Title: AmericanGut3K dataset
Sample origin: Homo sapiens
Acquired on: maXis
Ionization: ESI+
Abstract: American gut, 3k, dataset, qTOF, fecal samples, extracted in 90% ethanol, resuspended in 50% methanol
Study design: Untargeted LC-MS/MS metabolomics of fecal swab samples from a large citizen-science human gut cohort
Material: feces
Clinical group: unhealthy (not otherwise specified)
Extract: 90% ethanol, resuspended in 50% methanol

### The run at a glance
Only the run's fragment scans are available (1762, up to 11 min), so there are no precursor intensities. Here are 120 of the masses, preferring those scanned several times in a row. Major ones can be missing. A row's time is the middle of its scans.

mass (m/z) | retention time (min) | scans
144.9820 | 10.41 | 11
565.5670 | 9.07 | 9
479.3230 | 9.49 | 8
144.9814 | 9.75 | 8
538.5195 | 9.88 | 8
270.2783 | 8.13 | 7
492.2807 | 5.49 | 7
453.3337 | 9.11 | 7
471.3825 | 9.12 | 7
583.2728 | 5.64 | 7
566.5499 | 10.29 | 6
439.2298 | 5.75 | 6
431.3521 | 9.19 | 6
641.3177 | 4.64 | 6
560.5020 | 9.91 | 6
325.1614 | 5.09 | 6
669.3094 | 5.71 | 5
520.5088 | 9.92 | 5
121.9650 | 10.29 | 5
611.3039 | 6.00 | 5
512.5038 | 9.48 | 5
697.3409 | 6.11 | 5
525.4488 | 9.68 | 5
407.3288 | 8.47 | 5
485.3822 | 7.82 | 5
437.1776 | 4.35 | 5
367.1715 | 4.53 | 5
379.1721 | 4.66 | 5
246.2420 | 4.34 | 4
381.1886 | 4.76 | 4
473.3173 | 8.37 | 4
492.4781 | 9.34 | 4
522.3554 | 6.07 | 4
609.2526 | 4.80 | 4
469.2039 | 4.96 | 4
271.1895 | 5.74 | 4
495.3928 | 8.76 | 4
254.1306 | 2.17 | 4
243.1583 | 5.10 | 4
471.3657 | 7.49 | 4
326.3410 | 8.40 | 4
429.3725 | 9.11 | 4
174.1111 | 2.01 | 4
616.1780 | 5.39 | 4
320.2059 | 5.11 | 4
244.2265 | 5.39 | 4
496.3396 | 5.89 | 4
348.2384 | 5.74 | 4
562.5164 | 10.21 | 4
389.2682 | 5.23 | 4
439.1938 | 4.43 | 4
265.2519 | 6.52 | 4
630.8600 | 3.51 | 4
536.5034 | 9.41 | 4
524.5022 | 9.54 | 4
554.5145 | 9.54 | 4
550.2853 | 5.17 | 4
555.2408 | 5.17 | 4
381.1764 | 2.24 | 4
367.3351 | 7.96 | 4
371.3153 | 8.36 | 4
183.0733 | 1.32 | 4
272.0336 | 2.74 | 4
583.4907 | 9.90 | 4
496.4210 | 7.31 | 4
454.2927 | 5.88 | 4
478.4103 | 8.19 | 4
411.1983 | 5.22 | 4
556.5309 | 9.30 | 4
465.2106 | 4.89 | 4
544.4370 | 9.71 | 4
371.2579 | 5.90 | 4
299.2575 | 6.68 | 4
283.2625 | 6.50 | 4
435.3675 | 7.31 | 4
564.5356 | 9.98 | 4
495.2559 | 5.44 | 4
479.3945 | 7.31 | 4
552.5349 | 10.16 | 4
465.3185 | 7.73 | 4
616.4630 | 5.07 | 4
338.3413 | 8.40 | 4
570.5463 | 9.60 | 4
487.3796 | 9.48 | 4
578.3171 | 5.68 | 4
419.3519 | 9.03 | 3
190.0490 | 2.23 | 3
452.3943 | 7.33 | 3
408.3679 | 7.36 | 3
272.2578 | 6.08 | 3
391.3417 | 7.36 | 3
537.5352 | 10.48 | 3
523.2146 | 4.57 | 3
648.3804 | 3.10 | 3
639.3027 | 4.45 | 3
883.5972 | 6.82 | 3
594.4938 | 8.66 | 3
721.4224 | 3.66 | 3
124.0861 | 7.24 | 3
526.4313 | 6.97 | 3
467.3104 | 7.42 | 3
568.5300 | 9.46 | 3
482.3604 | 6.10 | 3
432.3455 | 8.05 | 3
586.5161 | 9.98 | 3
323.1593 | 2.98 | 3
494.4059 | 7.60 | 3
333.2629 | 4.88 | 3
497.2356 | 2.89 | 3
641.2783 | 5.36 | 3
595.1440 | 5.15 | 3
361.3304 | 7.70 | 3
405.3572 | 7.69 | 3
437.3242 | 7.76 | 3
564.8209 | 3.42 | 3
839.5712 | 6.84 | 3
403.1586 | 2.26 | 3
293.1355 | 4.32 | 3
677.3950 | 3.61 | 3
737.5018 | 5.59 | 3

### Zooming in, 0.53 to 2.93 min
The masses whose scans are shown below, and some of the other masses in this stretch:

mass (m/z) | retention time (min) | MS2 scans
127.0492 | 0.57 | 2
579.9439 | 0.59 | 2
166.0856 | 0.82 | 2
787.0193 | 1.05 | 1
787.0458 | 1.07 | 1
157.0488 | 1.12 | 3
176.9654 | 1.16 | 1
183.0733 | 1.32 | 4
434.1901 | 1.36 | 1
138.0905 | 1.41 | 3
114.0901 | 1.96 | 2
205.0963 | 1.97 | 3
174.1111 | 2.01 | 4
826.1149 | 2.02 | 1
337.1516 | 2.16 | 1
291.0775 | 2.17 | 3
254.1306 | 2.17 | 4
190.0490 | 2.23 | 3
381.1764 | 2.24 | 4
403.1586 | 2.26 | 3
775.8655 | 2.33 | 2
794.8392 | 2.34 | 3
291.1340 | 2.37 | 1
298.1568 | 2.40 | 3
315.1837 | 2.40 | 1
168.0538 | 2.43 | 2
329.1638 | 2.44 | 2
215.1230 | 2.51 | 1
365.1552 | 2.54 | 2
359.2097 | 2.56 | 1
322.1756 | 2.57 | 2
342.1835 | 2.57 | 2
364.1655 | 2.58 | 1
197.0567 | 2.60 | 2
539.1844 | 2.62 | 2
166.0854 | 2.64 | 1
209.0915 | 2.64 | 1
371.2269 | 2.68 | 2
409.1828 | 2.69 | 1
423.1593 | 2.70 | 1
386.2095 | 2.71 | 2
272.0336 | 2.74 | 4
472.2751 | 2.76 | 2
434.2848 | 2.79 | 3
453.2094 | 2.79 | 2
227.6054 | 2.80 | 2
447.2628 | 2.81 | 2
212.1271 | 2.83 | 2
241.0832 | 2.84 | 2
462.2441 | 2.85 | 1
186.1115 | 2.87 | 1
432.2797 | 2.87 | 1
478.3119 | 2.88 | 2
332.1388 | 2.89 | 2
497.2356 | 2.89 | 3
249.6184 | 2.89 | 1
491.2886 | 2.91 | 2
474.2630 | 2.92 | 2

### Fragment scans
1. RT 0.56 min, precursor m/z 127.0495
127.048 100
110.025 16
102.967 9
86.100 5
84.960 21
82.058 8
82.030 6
Best ion formula, uncertain: C5H7N2O2+. This scan alone may not settle the call.

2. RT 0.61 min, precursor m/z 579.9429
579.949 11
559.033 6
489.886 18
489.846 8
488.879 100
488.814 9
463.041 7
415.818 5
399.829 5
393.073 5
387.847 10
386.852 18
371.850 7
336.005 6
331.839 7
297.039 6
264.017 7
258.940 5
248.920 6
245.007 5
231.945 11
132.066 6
Precursor loses C3H9NO2 to 488.879. Fragments with one fitting formula: 132.066 C5H10NO3+.

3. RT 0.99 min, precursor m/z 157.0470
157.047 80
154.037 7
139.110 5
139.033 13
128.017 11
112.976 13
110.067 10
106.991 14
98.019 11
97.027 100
Best ion formula, uncertain: C5H10NaO4+.
Peaks:
  157.047: C5H10NaO4+ (precursor)
  97.027: C5H5O2+
Ranked candidates for C5H10O4 [M+Na]+:
  Glycerine acetate, CC(=O)OCC(O)CO: 0.20
  none of these: 0.80

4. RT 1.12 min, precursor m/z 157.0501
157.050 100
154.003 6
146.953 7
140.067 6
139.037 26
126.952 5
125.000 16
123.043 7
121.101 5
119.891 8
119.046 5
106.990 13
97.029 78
Precursor loses C2H4O2 to 97.029. Fragments with one fitting formula: 97.029 C5H5O2+.

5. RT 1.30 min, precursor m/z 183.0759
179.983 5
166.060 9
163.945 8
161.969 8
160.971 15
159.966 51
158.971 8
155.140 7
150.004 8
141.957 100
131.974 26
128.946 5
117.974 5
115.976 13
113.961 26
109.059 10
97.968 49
Reads as inorganic or metal-containing ion.

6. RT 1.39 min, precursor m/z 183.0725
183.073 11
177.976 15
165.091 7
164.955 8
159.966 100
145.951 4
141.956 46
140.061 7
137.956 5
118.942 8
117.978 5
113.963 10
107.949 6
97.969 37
Reads as inorganic or metal-containing ion.

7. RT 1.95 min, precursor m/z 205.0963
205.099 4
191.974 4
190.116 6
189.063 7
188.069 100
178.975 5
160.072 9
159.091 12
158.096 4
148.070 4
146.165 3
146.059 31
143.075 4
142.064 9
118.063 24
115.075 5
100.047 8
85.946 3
Likely Tryptophan, NC(Cc1c[nH]c2ccccc12)C(=O)O (C11H12N2O2, [M+H]+). Likely class: Indoles and derivatives. This scan alone may not settle the call.
Peaks:
  188.069: C11H10NO2+ (loss of NH3)
  159.091: C10H11N2+ tryptophan immonium
  146.059: C9H8NO+ (loss of C2H5NO)
  142.064: C10H8N+ (loss of CH5NO2)
Ranked candidates for C11H12N2O2 [M+H]+:
  Tryptophan, NC(Cc1c[nH]c2ccccc12)C(=O)O: 0.79
  none of these: 0.21

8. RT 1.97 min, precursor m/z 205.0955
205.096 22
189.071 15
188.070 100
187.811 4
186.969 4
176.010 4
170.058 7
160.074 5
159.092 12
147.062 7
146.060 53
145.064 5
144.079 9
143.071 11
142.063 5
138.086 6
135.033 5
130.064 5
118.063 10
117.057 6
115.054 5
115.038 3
Likely Tryptophan, NC(Cc1c[nH]c2ccccc12)C(=O)O (C11H12N2O2, [M+H]+).
Peaks:
  205.096: C11H13N2O2+ (precursor)
  188.070: C11H10NO2+ (loss of NH3)
  170.058: C11H8NO+ (loss of H2O + NH3)
  159.092: C10H11N2+ tryptophan immonium
  146.060: C9H8NO+ (loss of C2H5NO)
  145.064: C10H9O+ (loss of CH4N2O)
  144.079: C10H10N+ (loss of CH3NO2)
  143.071: C10H9N+•
  130.064: C9H8N+ indolylmethyl (quinolinium)
  115.054: C9H7+ (loss of C2H6N2O2)
Ranked candidates for C11H12N2O2 [M+H]+:
  Tryptophan, NC(Cc1c[nH]c2ccccc12)C(=O)O: 0.82
  none of these: 0.18

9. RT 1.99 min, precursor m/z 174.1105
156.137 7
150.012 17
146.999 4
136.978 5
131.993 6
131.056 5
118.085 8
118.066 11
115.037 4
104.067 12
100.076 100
Fragments with one fitting formula: 118.085 C5H12NO2+, 100.076 C5H10NO+.

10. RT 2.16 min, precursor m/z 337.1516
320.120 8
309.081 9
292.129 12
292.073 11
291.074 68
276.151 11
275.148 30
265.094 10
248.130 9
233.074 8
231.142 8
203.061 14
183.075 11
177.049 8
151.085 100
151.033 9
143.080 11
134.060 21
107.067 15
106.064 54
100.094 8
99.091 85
Precursor loses CH3NO to 292.129. Fragments with one fitting formula: 99.091 C5H11N2+.

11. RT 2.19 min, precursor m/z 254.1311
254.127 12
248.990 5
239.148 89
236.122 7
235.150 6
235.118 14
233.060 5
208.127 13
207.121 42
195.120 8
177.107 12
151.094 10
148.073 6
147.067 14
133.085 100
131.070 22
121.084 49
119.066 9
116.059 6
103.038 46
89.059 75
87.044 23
No confident match or formula.

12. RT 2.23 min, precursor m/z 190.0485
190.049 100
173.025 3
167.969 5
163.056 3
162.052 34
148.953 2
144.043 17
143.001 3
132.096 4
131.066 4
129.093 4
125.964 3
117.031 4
Best ion formula, uncertain: C10H8NO3+. This scan alone may not settle the call.

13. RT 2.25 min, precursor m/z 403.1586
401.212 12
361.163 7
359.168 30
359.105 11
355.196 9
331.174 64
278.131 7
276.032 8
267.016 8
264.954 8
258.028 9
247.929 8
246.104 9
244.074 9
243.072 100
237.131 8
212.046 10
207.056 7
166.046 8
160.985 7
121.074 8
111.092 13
C17H24N4NaO6+; most likely C17H24N4O6 as [M+Na]+. No structure assigned. Likely class: Polypeptides. Another ion of the same compound would help confirm this.
Peaks:
  359.168: C16H24N4NaO4+ (loss of CO2)
  359.105: C15H18N3NaO6+•
  246.104: C7H17N3NaO5+
  121.074: C5H10N2Na+
  111.092: C6H11N2+

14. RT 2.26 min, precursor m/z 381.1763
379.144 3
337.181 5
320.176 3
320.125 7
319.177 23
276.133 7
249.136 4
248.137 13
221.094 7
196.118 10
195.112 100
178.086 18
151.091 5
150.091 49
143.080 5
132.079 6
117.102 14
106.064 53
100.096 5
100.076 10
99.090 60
Elutes with scan 13, and the two masses fit one molecule, C17H24N4O6, as [M+Na]+ there and [M+H]+ here. So this ion is probably C17H25N4O6+.
Peaks:
  319.177: C16H23N4O3+ (loss of CH2O3)
  276.133: C14H18N3O3+
  248.137: C13H18N3O2+
  195.112: C10H15N2O2+
  178.086: C10H12NO2+
  150.091: C9H12NO+
  143.080: C6H11N2O2+
  117.102: C5H13N2O+
  106.064: C7H8N+
  100.076: C5H10NO+
  99.090: C5H11N2+

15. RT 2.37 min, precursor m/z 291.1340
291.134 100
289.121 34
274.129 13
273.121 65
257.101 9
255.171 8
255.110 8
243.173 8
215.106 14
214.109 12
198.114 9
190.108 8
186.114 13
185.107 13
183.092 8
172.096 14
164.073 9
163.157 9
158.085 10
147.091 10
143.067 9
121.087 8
C15H19N2O4+; most likely C15H18N2O4 as [M+H]+. No structure assigned.
Peaks:
  291.134: C15H19N2O4+ (precursor)
  274.129: C15H18N2O3+•
  273.121: C15H17N2O3+ (loss of H2O)
  255.110: C15H15N2O2+ (loss of 2 H2O)
  215.106: C14H15O2+ (loss of CH4N2O2)
  214.109: C13H14N2O+•
  198.114: C13H14N2+•
  190.108: C11H14N2O+•
  186.114: C12H14N2+•
  185.107: C12H13N2+
  172.096: C8H14NO3+
  147.091: C9H11N2+

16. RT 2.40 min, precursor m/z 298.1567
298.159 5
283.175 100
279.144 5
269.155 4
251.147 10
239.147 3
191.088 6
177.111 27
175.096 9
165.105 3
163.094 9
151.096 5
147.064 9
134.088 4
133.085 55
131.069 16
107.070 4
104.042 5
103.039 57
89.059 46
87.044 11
Fragments with one fitting formula: 89.059 C4H9O2+, 87.044 C4H7O2+.

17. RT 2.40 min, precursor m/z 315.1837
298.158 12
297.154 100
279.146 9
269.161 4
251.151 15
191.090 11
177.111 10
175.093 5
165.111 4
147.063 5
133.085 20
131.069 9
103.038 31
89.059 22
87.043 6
Likely magnesium adduct ion: MgC15H31O3S+.

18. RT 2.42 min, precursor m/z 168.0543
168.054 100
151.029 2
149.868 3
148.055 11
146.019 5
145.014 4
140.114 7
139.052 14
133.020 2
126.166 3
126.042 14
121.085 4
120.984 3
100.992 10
Precursor loses C2H2O to 126.042. Fragments with one fitting formula: 121.085 C5H13O3+.

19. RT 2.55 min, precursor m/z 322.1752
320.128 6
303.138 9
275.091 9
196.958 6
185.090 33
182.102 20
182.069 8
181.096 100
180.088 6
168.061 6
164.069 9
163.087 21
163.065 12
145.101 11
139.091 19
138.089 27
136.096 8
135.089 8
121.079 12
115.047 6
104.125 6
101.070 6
Fragments with one fitting formula: 145.101 C11H13+, 136.096 C5H14NO3+, 101.070 C4H9N2O+.

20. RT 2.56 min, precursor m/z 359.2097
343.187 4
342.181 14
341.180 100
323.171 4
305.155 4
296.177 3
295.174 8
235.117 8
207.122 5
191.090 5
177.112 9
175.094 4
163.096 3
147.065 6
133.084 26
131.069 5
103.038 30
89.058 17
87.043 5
Likely magnesium adduct ion: MgC17H35O4S+.

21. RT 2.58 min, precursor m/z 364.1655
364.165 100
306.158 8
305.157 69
Best ion formula, uncertain: C21H22N3O3+. This scan alone may not settle the call.

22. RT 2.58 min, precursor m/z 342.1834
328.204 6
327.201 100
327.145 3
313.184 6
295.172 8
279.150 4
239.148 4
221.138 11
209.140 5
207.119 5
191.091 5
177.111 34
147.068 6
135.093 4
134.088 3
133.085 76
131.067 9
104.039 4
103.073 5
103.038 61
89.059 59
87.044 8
Likely magnesium adduct ion: MgC18H28N3S+.

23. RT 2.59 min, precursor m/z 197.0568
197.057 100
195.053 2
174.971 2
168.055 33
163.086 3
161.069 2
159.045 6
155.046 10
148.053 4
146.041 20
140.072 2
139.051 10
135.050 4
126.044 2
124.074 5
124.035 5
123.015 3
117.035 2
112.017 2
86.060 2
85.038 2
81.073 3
Best ion formula, uncertain: C11H10NaO2+. Another ion of the same compound would help confirm this.

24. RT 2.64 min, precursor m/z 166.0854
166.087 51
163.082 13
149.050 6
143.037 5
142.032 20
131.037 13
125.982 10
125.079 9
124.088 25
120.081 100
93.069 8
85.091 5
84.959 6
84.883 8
C9H12NO2+; most likely C9H11NO2 as [M+H]+. No structure assigned.
Peaks:
  166.087: C9H12NO2+ (precursor)
  120.081: C8H10N+ (loss of CH2O2)
  93.069: C7H9+ (loss of C2H3NO2)

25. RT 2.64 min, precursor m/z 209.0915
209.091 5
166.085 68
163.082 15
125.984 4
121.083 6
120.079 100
Best ion formula, uncertain: C10H13N2O3+. Another ion of the same compound would help confirm this.
Peaks:
  209.091: C10H13N2O3+ (precursor)
  166.085: C9H12NO2+ (loss of HNCO)
  120.079: C8H10N+ (loss of C2H3NO3)

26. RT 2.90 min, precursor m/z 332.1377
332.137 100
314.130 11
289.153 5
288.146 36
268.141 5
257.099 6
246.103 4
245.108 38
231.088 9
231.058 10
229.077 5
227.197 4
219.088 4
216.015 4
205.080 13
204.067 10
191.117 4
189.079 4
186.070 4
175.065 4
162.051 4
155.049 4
Best ion formula, uncertain: C18H19N3NaO2+. Another ion of the same compound would help confirm this.

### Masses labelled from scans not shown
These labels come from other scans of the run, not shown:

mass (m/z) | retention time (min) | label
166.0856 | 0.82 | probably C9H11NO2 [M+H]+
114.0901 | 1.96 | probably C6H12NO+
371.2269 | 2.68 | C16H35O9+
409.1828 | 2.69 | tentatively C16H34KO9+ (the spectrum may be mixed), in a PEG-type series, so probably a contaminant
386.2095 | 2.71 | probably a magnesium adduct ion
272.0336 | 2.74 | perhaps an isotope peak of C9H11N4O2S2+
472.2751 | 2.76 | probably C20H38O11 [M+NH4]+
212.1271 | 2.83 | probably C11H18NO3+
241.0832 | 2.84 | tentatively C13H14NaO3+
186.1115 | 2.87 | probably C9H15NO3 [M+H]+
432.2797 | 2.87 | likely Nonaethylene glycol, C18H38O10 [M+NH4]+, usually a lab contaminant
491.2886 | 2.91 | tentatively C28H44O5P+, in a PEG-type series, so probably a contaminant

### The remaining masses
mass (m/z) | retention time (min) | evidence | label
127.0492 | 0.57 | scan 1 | tentatively C5H7N2O2+
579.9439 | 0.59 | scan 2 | not assigned
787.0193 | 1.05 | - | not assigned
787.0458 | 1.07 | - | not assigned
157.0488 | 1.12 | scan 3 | tentatively C5H10NaO4+
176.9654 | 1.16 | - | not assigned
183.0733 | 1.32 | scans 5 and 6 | probably an inorganic or metal-containing ion
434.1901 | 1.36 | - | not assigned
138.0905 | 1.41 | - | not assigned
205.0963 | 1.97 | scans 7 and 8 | likely Tryptophan, C11H12N2O2 [M+H]+
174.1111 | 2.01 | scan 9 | not assigned
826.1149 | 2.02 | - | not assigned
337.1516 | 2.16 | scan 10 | not assigned
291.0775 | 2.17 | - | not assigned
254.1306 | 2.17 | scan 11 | not assigned
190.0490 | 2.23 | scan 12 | tentatively C10H8NO3+
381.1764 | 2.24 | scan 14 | probably C17H24N4O6 [M+H]+
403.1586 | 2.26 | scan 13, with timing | probably [M+Na]+ of the molecule that gives 381.1764 (C17H24N4O6)
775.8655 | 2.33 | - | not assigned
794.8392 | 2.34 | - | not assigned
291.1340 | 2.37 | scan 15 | probably C15H18N2O4 [M+H]+
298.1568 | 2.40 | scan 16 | not assigned
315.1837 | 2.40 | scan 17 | probably a magnesium adduct ion, in a PEG-type series, so probably a contaminant
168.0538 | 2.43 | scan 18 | not assigned
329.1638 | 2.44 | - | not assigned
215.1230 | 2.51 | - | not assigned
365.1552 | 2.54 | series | probably a PEG-type polymer or detergent, in a series with steps of C2H4O
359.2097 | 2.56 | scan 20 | probably a magnesium adduct ion, in a PEG-type series, so probably a contaminant
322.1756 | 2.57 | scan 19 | not assigned
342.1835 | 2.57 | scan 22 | probably a magnesium adduct ion
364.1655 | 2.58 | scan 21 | tentatively C21H22N3O3+
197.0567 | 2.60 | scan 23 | tentatively C11H10NaO2+
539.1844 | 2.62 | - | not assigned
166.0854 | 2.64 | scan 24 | probably C9H11NO2 [M+H]+
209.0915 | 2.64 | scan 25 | tentatively C10H13N2O3+
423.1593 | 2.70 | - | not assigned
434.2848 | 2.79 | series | probably a PEG-type polymer or detergent, in a series with steps of C2H4O
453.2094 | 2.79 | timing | probably [M+K]+ of the molecule that gives 432.2797 (likely Nonaethylene glycol), usually a lab contaminant
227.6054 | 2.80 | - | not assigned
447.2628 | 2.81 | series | probably a PEG-type polymer or detergent, in a series with steps of C2H4O
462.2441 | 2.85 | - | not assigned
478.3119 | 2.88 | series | probably a PEG-type polymer or detergent, in a series with steps of C2H4O
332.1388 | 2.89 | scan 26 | tentatively C18H19N3NaO2+
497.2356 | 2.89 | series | probably a PEG-type polymer or detergent, in a series with steps of C2H4O
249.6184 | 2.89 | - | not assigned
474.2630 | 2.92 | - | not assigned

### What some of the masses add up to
- At 2.24 min, 2 masses probably come from one molecule, C17H24N4O6: 381.1764 [M+H]+ and 403.1586 [M+Na]+.
- At 2.87 min, 2 masses probably come from one molecule, likely Nonaethylene glycol (C18H38O10), usually a lab contaminant: 432.2797 [M+NH4]+ and 453.2094 [M+K]+.